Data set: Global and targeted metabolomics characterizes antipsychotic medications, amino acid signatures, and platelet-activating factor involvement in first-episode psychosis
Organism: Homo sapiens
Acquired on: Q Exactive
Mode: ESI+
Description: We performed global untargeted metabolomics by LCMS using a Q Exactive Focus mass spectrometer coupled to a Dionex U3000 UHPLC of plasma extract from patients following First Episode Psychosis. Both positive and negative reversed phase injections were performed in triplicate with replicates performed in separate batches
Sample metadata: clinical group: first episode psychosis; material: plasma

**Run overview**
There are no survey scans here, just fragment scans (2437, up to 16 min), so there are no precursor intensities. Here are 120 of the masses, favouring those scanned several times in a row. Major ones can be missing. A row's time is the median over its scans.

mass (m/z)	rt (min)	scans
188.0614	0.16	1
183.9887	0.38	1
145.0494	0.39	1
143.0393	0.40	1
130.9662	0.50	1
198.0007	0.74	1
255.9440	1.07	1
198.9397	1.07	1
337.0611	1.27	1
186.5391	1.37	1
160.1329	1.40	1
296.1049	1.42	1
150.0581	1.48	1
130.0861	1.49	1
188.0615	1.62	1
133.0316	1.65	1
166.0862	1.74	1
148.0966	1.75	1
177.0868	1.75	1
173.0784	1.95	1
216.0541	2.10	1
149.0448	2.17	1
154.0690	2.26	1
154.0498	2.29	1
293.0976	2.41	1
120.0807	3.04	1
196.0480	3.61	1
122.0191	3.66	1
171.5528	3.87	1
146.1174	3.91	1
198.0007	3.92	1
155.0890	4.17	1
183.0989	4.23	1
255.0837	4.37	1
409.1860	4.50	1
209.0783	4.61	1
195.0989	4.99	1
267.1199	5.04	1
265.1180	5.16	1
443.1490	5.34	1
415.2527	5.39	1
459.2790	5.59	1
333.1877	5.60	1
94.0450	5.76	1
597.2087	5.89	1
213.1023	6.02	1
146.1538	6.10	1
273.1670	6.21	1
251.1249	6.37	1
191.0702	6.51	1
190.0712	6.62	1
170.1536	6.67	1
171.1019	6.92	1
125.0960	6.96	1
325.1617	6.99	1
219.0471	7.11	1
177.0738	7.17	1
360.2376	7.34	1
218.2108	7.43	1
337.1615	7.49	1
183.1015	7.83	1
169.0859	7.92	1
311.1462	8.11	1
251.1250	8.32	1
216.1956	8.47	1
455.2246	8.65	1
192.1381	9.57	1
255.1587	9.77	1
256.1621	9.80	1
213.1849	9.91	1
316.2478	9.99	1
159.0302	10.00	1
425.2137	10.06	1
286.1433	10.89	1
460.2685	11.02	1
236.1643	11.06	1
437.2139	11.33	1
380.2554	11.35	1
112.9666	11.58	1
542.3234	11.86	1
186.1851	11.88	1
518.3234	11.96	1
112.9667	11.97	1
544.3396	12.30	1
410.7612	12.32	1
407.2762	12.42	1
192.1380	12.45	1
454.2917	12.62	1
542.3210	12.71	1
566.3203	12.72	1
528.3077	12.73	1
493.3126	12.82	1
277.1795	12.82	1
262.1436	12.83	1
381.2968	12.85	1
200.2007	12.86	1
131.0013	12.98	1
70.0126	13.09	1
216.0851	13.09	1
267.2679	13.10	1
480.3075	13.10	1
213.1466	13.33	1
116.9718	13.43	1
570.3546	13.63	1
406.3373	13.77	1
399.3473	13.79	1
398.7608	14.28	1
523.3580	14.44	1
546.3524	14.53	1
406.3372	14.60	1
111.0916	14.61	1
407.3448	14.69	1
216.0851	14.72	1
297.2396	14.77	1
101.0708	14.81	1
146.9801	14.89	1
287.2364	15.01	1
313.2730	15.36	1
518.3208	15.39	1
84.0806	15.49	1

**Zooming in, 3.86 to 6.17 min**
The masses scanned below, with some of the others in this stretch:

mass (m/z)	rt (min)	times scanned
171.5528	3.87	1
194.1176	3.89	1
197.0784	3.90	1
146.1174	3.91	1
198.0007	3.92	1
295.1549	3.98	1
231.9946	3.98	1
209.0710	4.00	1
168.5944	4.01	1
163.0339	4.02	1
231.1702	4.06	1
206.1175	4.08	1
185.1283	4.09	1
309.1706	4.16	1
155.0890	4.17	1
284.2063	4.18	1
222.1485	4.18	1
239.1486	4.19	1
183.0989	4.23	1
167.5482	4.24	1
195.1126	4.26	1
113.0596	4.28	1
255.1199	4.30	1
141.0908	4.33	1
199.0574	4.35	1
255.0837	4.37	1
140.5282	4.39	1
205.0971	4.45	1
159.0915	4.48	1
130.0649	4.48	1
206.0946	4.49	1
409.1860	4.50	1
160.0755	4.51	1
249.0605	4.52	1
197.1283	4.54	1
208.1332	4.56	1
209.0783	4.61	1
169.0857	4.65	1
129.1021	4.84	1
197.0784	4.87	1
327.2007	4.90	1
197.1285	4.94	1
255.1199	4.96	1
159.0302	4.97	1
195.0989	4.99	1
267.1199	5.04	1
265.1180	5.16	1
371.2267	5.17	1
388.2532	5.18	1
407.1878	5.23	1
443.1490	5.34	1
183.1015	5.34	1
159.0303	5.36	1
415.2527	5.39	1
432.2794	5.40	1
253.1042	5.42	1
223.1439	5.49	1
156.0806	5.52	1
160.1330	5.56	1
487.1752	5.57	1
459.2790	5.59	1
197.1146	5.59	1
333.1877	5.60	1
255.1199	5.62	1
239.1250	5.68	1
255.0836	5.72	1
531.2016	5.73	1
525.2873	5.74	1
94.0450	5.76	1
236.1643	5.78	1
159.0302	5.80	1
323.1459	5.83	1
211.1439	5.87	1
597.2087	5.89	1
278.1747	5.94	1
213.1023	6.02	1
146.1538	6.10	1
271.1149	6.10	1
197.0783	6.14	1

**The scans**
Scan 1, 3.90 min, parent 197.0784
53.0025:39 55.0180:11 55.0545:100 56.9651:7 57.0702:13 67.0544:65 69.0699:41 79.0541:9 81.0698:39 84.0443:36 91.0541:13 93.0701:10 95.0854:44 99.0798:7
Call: Ion formula probably C8H14NaO4+.
Peak formulas, by exact mass:
- 53.0025 C3HO+
- 55.0180 C3H3O+ loss of C5H11NaO3
- 55.0545 C4H7+ loss of C4H7NaO4
- 57.0702 C4H9+ loss of C4H5NaO4
- 67.0544 C5H7+ loss of C3H7NaO4
- 69.0699 C5H9+ loss of C3H5NaO4
- 79.0541 C6H7+
- 81.0698 C6H9+ loss of C2H5NaO4
- 91.0541 C7H7+
- 93.0701 C7H9+
- 95.0854 C7H11+ loss of CH3NaO4
- 99.0798 C6H11O+ loss of C2H3NaO3
Possible structures for C8H14O4 [M+Na]+ (probability):
- Suberic acid, O=C(O)CCCCCCC(=O)O (0.20)
- something else (0.80)

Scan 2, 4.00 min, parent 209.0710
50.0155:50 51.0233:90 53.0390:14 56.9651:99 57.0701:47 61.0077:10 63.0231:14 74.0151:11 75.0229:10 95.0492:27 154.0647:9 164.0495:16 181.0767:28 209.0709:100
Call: Mass differences fit CO to 181.0767, CH3NO to 164.0495. Low-mass fragments fit 95.0492 C6H7O+, 63.0231 C5H3+, 57.0701 C4H9+, 53.0390 C4H5+.

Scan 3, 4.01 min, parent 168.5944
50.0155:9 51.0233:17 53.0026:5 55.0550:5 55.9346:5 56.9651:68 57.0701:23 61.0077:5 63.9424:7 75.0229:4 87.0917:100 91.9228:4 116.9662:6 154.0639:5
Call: No confident match or formula.

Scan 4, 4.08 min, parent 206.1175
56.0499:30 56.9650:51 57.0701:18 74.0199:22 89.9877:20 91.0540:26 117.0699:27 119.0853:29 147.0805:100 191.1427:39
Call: Ion formula C12H16NO2+; adduct and structure open. This scan alone may not settle the call.
Peak formulas, by exact mass:
- 56.0499 C3H6N+ loss of C9H10O2
- 57.0701 C4H9+ loss of C8H7NO2
- 91.0540 C7H7+ loss of C5H9NO2
- 117.0699 C9H9+ loss of C3H7NO2
- 119.0853 C9H11+ loss of C3H5NO2
- 147.0805 C10H11O+ loss of C2H5NO

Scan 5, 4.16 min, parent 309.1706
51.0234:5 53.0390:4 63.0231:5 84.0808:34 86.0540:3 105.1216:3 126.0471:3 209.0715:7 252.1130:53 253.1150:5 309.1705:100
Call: [M+H]+ of C18H20N4O; a weak lead is CN1CCN(C2=Nc3cc(O)ccc3Nc3ccccc32)CC1 or something close to it. Likely class: Benzodiazepines.
Peak formulas, by exact mass:
- 51.0234 C4H3+
- 53.0390 C4H5+
- 63.0231 C5H3+
- 84.0808 C5H10N+
- 209.0715 C13H9N2O+ loss of C5H12N2
- 252.1130 C15H14N3O+ loss of C3H7N
- 309.1705 precursor
Possible structures for C18H20N4O [M+H]+ (probability):
- CN1CCN(C2=Nc3cc(O)ccc3Nc3ccccc32)CC1 (0.25)
- CN1CCN(C2=Nc3ccc(O)cc3Nc3ccccc32)CC1 (in silico) (0.04)
- 6-(4-methylpiperazin-1-yl)benzo[b][1,4]benzoxazepin-8-amine, CN1CCN(C2=Nc3ccccc3Oc3ccc(N)cc32)CC1 (0.04)
- something else (0.67)

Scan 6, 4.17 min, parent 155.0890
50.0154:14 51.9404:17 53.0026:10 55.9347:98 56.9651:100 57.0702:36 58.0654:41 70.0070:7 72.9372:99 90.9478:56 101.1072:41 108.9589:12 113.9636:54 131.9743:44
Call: Low-mass fragments fit 58.0654 C3H8N+, 57.0702 C4H9+.

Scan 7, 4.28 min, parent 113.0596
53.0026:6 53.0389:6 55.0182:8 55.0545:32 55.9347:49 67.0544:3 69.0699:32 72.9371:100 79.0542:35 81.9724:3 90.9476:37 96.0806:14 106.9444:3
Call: Ion C6H9O2+, likely [M+H]+ of C6H8O2; structure open. Some main peaks are unassigned, so the spectrum may be mixed.

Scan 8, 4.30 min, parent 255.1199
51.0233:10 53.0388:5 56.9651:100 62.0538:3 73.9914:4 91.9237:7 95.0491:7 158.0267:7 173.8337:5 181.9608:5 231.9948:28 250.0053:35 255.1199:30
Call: Low-mass fragments fit 51.0233 C4H3+.

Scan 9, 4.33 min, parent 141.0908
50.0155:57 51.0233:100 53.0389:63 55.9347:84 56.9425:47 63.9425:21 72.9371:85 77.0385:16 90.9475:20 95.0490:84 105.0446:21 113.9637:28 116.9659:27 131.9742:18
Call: Ion formula C8H13O2+; adduct and structure open. Some main peaks are unassigned, so the spectrum may be mixed.

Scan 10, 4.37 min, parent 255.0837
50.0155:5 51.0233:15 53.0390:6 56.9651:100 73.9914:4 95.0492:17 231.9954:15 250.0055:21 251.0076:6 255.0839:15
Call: Low-mass fragments fit 95.0492 C6H7O+, 53.0390 C4H5+, 51.0233 C4H3+.

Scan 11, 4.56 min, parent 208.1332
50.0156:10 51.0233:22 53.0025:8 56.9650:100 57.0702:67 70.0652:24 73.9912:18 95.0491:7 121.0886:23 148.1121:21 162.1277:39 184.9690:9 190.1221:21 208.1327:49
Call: Ion formula probably C12H18NO2+.
Peak formulas, by exact mass:
- 51.0233 C4H3+ loss of C8H15NO2
- 53.0025 C3HO+ loss of C9H17NO
- 57.0702 C4H9+ loss of C8H9NO2
- 70.0652 C4H8N+ loss of C8H10O2
- 95.0491 C6H7O+ loss of C6H11NO
- 121.0886 C8H11N+•
- 148.1121 C10H14N+ loss of C2H4O2
- 162.1277 C11H16N+ loss of CH2O2
- 190.1221 C12H16NO+ loss of H2O
- 208.1327 precursor

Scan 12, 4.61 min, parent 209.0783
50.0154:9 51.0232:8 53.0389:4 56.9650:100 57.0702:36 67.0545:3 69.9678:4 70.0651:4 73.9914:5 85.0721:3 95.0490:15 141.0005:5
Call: Low-mass fragments fit 95.0490 C6H7O+, 57.0702 C4H9+, 51.0232 C4H3+.

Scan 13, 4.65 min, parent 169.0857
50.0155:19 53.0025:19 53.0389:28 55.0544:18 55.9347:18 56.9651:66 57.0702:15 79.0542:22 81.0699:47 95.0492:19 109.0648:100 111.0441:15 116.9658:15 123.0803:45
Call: Ion C9H13O3+, likely [M+H]+ of C9H12O3; structure open.
Peak formulas, by exact mass:
- 50.0155 C4H2+•
- 53.0025 C3HO+ loss of C6H12O2
- 53.0389 C4H5+ loss of C5H8O3
- 55.0544 C4H7+ loss of C5H6O3
- 57.0702 C4H9+ loss of C5H4O3
- 79.0542 C6H7+ loss of C3H6O3
- 81.0699 C6H9+ loss of C3H4O3
- 95.0492 C6H7O+ loss of C3H6O2
- 109.0648 C7H9O+ loss of C2H4O2
- 111.0441 C6H7O2+ loss of C3H6O
- 123.0803 C8H11O+ loss of CH2O2

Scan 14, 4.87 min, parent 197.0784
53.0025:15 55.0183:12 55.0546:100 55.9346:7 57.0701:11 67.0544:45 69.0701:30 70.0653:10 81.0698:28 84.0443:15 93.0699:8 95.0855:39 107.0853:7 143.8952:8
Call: Low-mass fragments fit 95.0855 C7H11+, 81.0698 C6H9+, 69.0701 C5H9+, 67.0544 C5H7+, 57.0701 C4H9+, 55.0546 C4H7+, 55.0183 C3H3O+.

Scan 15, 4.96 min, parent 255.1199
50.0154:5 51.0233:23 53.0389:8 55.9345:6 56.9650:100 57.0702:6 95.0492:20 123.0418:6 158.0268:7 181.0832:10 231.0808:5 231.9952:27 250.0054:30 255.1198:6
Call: Low-mass fragments fit 57.0702 C4H9+, 53.0389 C4H5+, 51.0233 C4H3+.

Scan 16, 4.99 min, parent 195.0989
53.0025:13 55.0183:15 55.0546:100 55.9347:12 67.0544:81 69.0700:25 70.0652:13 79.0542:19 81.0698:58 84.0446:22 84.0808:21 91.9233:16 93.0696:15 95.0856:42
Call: Low-mass fragments fit 95.0856 C7H11+, 84.0808 C5H10N+, 81.0698 C6H9+, 70.0652 C4H8N+, 69.0700 C5H9+, 67.0544 C5H7+, 55.0546 C4H7+, 55.0183 C3H3O+. Possible markers: 84.0808 (lysine or pipecolate immonium).

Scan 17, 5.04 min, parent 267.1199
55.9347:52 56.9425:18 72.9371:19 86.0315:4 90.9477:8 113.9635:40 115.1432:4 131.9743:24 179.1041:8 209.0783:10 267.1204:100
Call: Ion formula probably C12H20NaO5+. This scan alone may not settle the call. Some main peaks are unassigned, so the spectrum may be mixed.

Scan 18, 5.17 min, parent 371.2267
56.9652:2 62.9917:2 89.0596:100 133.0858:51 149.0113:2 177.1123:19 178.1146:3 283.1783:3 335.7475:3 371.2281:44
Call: Octaethylene glycol, OCCOCCOCCOCCOCCOCCOCCOCCO; C16H34O9, [M+H]+. No standard was run. Likely class: Organooxygen compounds.
Peak formulas, by exact mass:
- 89.0596 C4H9O2+ (*CCOCCO)
- 133.0858 C6H13O3+ (*CCOCCOCCO)
- 177.1123 C8H17O4+ (*CCOCCOCCOCCO)
- 371.2281 precursor
Possible structures for C16H34O9 [M+H]+ (probability):
- Octaethylene glycol, OCCOCCOCCOCCOCCOCCOCCOCCO (0.91)
- something else (0.09)

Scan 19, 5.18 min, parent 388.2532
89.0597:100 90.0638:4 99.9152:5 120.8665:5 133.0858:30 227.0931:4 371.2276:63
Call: Comes out with scan 18, and the two masses fit one molecule, C16H34O9, as [M+H]+ there and [M+NH4]+ here. Likely Octaethylene glycol, OCCOCCOCCOCCOCCOCCOCCOCCO (C16H34O9, [M+NH4]+).
Peak formulas, by exact mass:
- 89.0597 C4H9O2+ (*CCOCCO)
- 133.0858 C6H13O3+ (*CCOCCOCCO)
- 371.2276 C16H35O9+ loss of NH3
Possible structures for C16H34O9 [M+NH4]+ (probability):
- Octaethylene glycol, OCCOCCOCCOCCOCCOCCOCCOCCO (0.90)
- something else (0.10)

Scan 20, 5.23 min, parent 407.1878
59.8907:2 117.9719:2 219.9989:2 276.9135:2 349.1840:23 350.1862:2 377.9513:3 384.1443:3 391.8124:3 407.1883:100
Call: Ion formula probably C16H32NaO10+. This scan alone may not settle the call.

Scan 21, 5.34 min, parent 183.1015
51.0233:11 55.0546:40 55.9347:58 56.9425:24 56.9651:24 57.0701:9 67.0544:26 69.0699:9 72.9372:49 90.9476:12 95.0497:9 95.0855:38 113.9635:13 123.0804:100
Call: Ion formula probably C10H15O3+.
Peak formulas, by exact mass:
- 51.0233 C4H3+ loss of C6H12O3
- 55.0546 C4H7+ loss of C6H8O3
- 57.0701 C4H9+ loss of C6H6O3
- 67.0544 C5H7+ loss of C5H8O3
- 69.0699 C5H9+ loss of C5H6O3
- 95.0497 C6H7O+ loss of C4H8O2
- 95.0855 C7H11+ loss of C3H4O3
- 123.0804 C8H11O+ loss of C2H4O2

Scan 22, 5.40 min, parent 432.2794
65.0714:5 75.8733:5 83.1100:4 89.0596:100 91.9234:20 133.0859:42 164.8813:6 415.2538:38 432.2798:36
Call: Likely Nonaethylene glycol, OCCOCCOCCOCCOCCOCCOCCOCCOCCO (C18H38O10, [M+NH4]+).
Peak formulas, by exact mass:
- 89.0596 C4H9O2+ (*CCOCCO)
- 133.0859 C6H13O3+ (*CCOCCOCCO)
- 415.2538 C18H39O10+ loss of NH3
- 432.2798 precursor
Possible structures for C18H38O10 [M+NH4]+ (probability):
- Nonaethylene glycol, OCCOCCOCCOCCOCCOCCOCCOCCOCCO (0.84)
- something else (0.16)

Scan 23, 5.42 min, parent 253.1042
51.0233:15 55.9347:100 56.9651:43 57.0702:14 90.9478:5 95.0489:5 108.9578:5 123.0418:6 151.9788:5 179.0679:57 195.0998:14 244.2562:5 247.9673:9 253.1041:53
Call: Ion formula probably C11H18NaO5+. This spectrum alone may not be enough to confirm it.

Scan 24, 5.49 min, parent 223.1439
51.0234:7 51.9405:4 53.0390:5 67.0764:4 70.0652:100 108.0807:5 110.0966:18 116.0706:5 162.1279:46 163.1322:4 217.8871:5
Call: Ion formula probably C12H19N2O2+.
Peak formulas, by exact mass:
- 51.0234 C4H3+ loss of C8H16N2O2
- 53.0390 C4H5+ loss of C8H14N2O2
- 70.0652 C4H8N+ loss of C8H11NO2
- 108.0807 C7H10N+ loss of C5H9NO2
- 110.0966 C7H12N+ loss of C5H7NO2
- 116.0706 C5H10NO2+ loss of C7H9N
- 162.1279 C11H16N+ loss of CH3NO2

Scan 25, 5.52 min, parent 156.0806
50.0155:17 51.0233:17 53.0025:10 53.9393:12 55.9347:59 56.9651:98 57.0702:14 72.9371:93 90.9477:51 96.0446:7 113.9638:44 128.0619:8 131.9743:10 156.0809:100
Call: Low-mass fragments fit 51.0233 C4H3+.

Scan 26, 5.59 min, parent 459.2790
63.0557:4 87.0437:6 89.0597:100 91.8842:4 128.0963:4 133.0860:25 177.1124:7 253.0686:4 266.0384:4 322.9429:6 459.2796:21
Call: Likely decaethylene glycol, OCCOCCOCCOCCOCCOCCOCCOCCOCCOCCO (C20H42O11, [M+H]+).
Peak formulas, by exact mass:
- 87.0437 C4H7O2+
- 89.0597 C4H9O2+ (*CCOCCO)
- 133.0860 C6H13O3+ (*CCOCCOCCO)
- 177.1124 C8H17O4+ (*CCOCCOCCOCCO)
- 459.2796 precursor
Possible structures for C20H42O11 [M+H]+ (probability):
- decaethylene glycol, OCCOCCOCCOCCOCCOCCOCCOCCOCCOCCO (0.89)
- something else (0.11)

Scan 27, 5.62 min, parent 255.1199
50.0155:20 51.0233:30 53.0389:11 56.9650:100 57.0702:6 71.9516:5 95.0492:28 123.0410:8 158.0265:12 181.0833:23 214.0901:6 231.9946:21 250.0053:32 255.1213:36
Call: Low-mass fragments fit 57.0702 C4H9+, 53.0389 C4H5+, 51.0233 C4H3+.

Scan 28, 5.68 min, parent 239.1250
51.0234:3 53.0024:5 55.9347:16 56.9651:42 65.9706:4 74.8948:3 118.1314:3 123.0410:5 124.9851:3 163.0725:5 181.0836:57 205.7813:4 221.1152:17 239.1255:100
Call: Ion C11H20NaO4+, likely [M+Na]+ of C11H20O4; structure open.
Peak formulas, by exact mass:
- 51.0234 C4H3+
- 53.0024 C3HO+
- 123.0410 C5H8NaO2+ loss of C6H12O2
- 124.9851 C3H2NaO4+ loss of C8H18
- 163.0725 C8H12NaO2+ loss of C3H8O2
- 181.0836 C8H14NaO3+ loss of C3H6O
- 221.1152 C11H18NaO3+ loss of H2O
- 239.1255 precursor

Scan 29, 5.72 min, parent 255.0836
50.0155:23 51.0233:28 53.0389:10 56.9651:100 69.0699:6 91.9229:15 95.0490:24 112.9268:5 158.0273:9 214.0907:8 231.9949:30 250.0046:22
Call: Low-mass fragments fit 95.0490 C6H7O+, 69.0699 C5H9+, 53.0389 C4H5+, 51.0233 C4H3+.

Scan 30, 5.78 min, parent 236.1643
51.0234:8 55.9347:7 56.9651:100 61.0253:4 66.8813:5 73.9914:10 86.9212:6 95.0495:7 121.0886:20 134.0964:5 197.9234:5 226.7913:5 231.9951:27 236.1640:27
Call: Ion formula probably C14H22NO2+. This spectrum alone may not be enough to confirm it. Some main peaks are unassigned, so the spectrum may be mixed.

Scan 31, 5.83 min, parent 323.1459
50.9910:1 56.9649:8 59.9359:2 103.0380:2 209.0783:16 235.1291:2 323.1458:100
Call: Ion formula probably C15H24NaO6+.
Peak formulas, by exact mass:
- 103.0380 C4H7O3+
- 209.0783 C9H14NaO4+ loss of C6H10O2
- 323.1458 precursor

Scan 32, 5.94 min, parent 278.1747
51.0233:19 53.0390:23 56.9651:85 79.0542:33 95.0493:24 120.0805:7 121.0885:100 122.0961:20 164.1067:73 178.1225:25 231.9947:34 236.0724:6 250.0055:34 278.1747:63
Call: Low-mass fragments fit 122.0961 C8H12N+, 120.0805 C8H10N+, 95.0493 C6H7O+, 79.0542 C6H7+, 53.0390 C4H5+, 51.0233 C4H3+.

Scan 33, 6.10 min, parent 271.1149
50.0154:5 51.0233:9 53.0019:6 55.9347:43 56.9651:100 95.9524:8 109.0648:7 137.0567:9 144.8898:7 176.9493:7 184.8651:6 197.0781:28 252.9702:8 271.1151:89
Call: Ion formula probably C11H20NaO6+. Some main peaks are unassigned, so the spectrum may be mixed.

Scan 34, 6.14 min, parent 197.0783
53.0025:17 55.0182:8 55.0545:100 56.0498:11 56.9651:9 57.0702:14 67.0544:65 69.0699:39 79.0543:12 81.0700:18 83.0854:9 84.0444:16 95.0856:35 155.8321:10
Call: Ion formula probably C8H14NaO4+.
Peak formulas, by exact mass:
- 53.0025 C3HO+
- 55.0182 C3H3O+ loss of C5H11NaO3
- 55.0545 C4H7+ loss of C4H7NaO4
- 57.0702 C4H9+ loss of C4H5NaO4
- 67.0544 C5H7+ loss of C3H7NaO4
- 69.0699 C5H9+ loss of C3H5NaO4
- 79.0543 C6H7+
- 81.0700 C6H9+ loss of C2H5NaO4
- 83.0854 C6H11+ loss of C2H3NaO4
- 95.0856 C7H11+ loss of CH3NaO4
Possible structures for C8H14O4 [M+Na]+ (probability):
- Suberic acid, O=C(O)CCCCCCC(=O)O (0.20)
- something else (0.80)

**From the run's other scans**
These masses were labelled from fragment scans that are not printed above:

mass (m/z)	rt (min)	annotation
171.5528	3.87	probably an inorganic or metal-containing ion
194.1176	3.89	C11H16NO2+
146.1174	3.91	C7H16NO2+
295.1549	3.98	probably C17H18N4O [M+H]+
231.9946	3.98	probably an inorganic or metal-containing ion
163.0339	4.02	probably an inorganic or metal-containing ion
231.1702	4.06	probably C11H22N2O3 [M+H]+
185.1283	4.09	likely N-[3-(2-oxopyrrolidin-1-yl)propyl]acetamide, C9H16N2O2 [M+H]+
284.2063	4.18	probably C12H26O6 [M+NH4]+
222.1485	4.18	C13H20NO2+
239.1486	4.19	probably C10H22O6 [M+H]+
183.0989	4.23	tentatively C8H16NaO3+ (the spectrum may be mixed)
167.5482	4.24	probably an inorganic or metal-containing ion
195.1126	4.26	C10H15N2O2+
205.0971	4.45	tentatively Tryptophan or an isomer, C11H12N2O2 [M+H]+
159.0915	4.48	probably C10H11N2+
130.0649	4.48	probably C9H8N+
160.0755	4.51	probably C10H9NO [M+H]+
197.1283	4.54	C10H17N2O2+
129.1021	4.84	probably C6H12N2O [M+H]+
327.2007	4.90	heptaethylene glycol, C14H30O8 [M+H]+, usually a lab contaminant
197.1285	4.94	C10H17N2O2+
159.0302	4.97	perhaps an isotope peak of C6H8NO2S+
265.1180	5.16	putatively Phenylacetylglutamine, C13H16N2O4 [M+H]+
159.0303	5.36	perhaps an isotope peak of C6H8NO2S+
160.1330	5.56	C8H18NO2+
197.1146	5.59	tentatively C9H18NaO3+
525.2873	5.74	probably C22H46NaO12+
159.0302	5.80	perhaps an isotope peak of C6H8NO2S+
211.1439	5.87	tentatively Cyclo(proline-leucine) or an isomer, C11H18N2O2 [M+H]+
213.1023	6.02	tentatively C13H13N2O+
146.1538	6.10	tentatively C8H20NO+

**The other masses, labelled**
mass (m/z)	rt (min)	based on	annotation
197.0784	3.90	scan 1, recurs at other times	tentatively C8H14NaO4+ (perhaps background, or a peak's tail)
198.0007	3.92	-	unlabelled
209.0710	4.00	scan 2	unlabelled
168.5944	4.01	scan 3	unlabelled
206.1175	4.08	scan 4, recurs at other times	probably C12H16NO2+ (perhaps background, or a peak's tail)
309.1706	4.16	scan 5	tentatively CN1CCN(C2=Nc3cc(O)ccc3Nc3ccccc32)CC1 or an isomer, C18H20N4O [M+H]+
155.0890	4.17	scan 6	unlabelled
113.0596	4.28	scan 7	probably C6H8O2 [M+H]+ (the spectrum may be mixed)
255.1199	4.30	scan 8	unlabelled
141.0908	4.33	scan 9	probably C8H13O2+ (the spectrum may be mixed)
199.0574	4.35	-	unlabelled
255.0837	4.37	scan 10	unlabelled
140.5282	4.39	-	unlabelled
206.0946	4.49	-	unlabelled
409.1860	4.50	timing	probably [2M+H]+ of the molecule that gives 205.0971 (tentatively Tryptophan or an isomer)
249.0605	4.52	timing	probably [M+2Na-H]+ of the molecule that gives 205.0971 (tentatively Tryptophan or an isomer)
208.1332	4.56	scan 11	tentatively C12H18NO2+
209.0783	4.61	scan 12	unlabelled
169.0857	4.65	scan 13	probably C9H12O3 [M+H]+
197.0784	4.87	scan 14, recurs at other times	unlabelled (perhaps background, or a peak's tail)
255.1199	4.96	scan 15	unlabelled
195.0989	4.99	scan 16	unlabelled
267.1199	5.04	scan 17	tentatively C12H20NaO5+ (the spectrum may be mixed)
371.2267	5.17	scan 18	Octaethylene glycol, C16H34O9 [M+H]+, usually a lab contaminant
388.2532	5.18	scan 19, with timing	probably [M+NH4]+ of the molecule that gives 371.2267 (Octaethylene glycol), usually a lab contaminant
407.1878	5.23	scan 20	tentatively C16H32NaO10+
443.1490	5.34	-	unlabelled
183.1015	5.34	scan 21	tentatively C10H15O3+
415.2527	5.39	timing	probably [M+H]+ of the molecule that gives 432.2794 (likely Nonaethylene glycol), usually a lab contaminant
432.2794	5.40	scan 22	likely Nonaethylene glycol, C18H38O10 [M+NH4]+, usually a lab contaminant
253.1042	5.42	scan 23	tentatively C11H18NaO5+
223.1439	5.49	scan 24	tentatively C12H19N2O2+
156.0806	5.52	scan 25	unlabelled
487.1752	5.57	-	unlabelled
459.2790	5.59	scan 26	likely decaethylene glycol, C20H42O11 [M+H]+, usually a lab contaminant
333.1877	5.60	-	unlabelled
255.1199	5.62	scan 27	unlabelled
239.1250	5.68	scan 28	probably C11H20O4 [M+Na]+
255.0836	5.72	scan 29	unlabelled
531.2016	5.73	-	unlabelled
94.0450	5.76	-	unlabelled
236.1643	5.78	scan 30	tentatively C14H22NO2+ (the spectrum may be mixed)
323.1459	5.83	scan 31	tentatively C15H24NaO6+
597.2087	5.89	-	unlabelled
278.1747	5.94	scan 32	unlabelled
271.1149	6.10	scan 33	tentatively C11H20NaO6+ (the spectrum may be mixed)
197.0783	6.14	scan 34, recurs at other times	tentatively C8H14NaO4+ (perhaps background, or a peak's tail)

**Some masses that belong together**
- At 4.45 min, 3 masses probably come from one molecule, tentatively Tryptophan or an isomer (C11H12N2O2): 205.0971 [M+H]+, 249.0605 [M+2Na-H]+ and 409.1860 [2M+H]+.
- At 5.17 min, 2 masses probably come from one molecule, Octaethylene glycol (C16H34O9), usually a lab contaminant: 371.2267 [M+H]+ and 388.2532 [M+NH4]+.
- At 5.40 min, 2 masses probably come from one molecule, likely Nonaethylene glycol (C18H38O10), usually a lab contaminant: 432.2794 [M+NH4]+ and 415.2527 [M+H]+.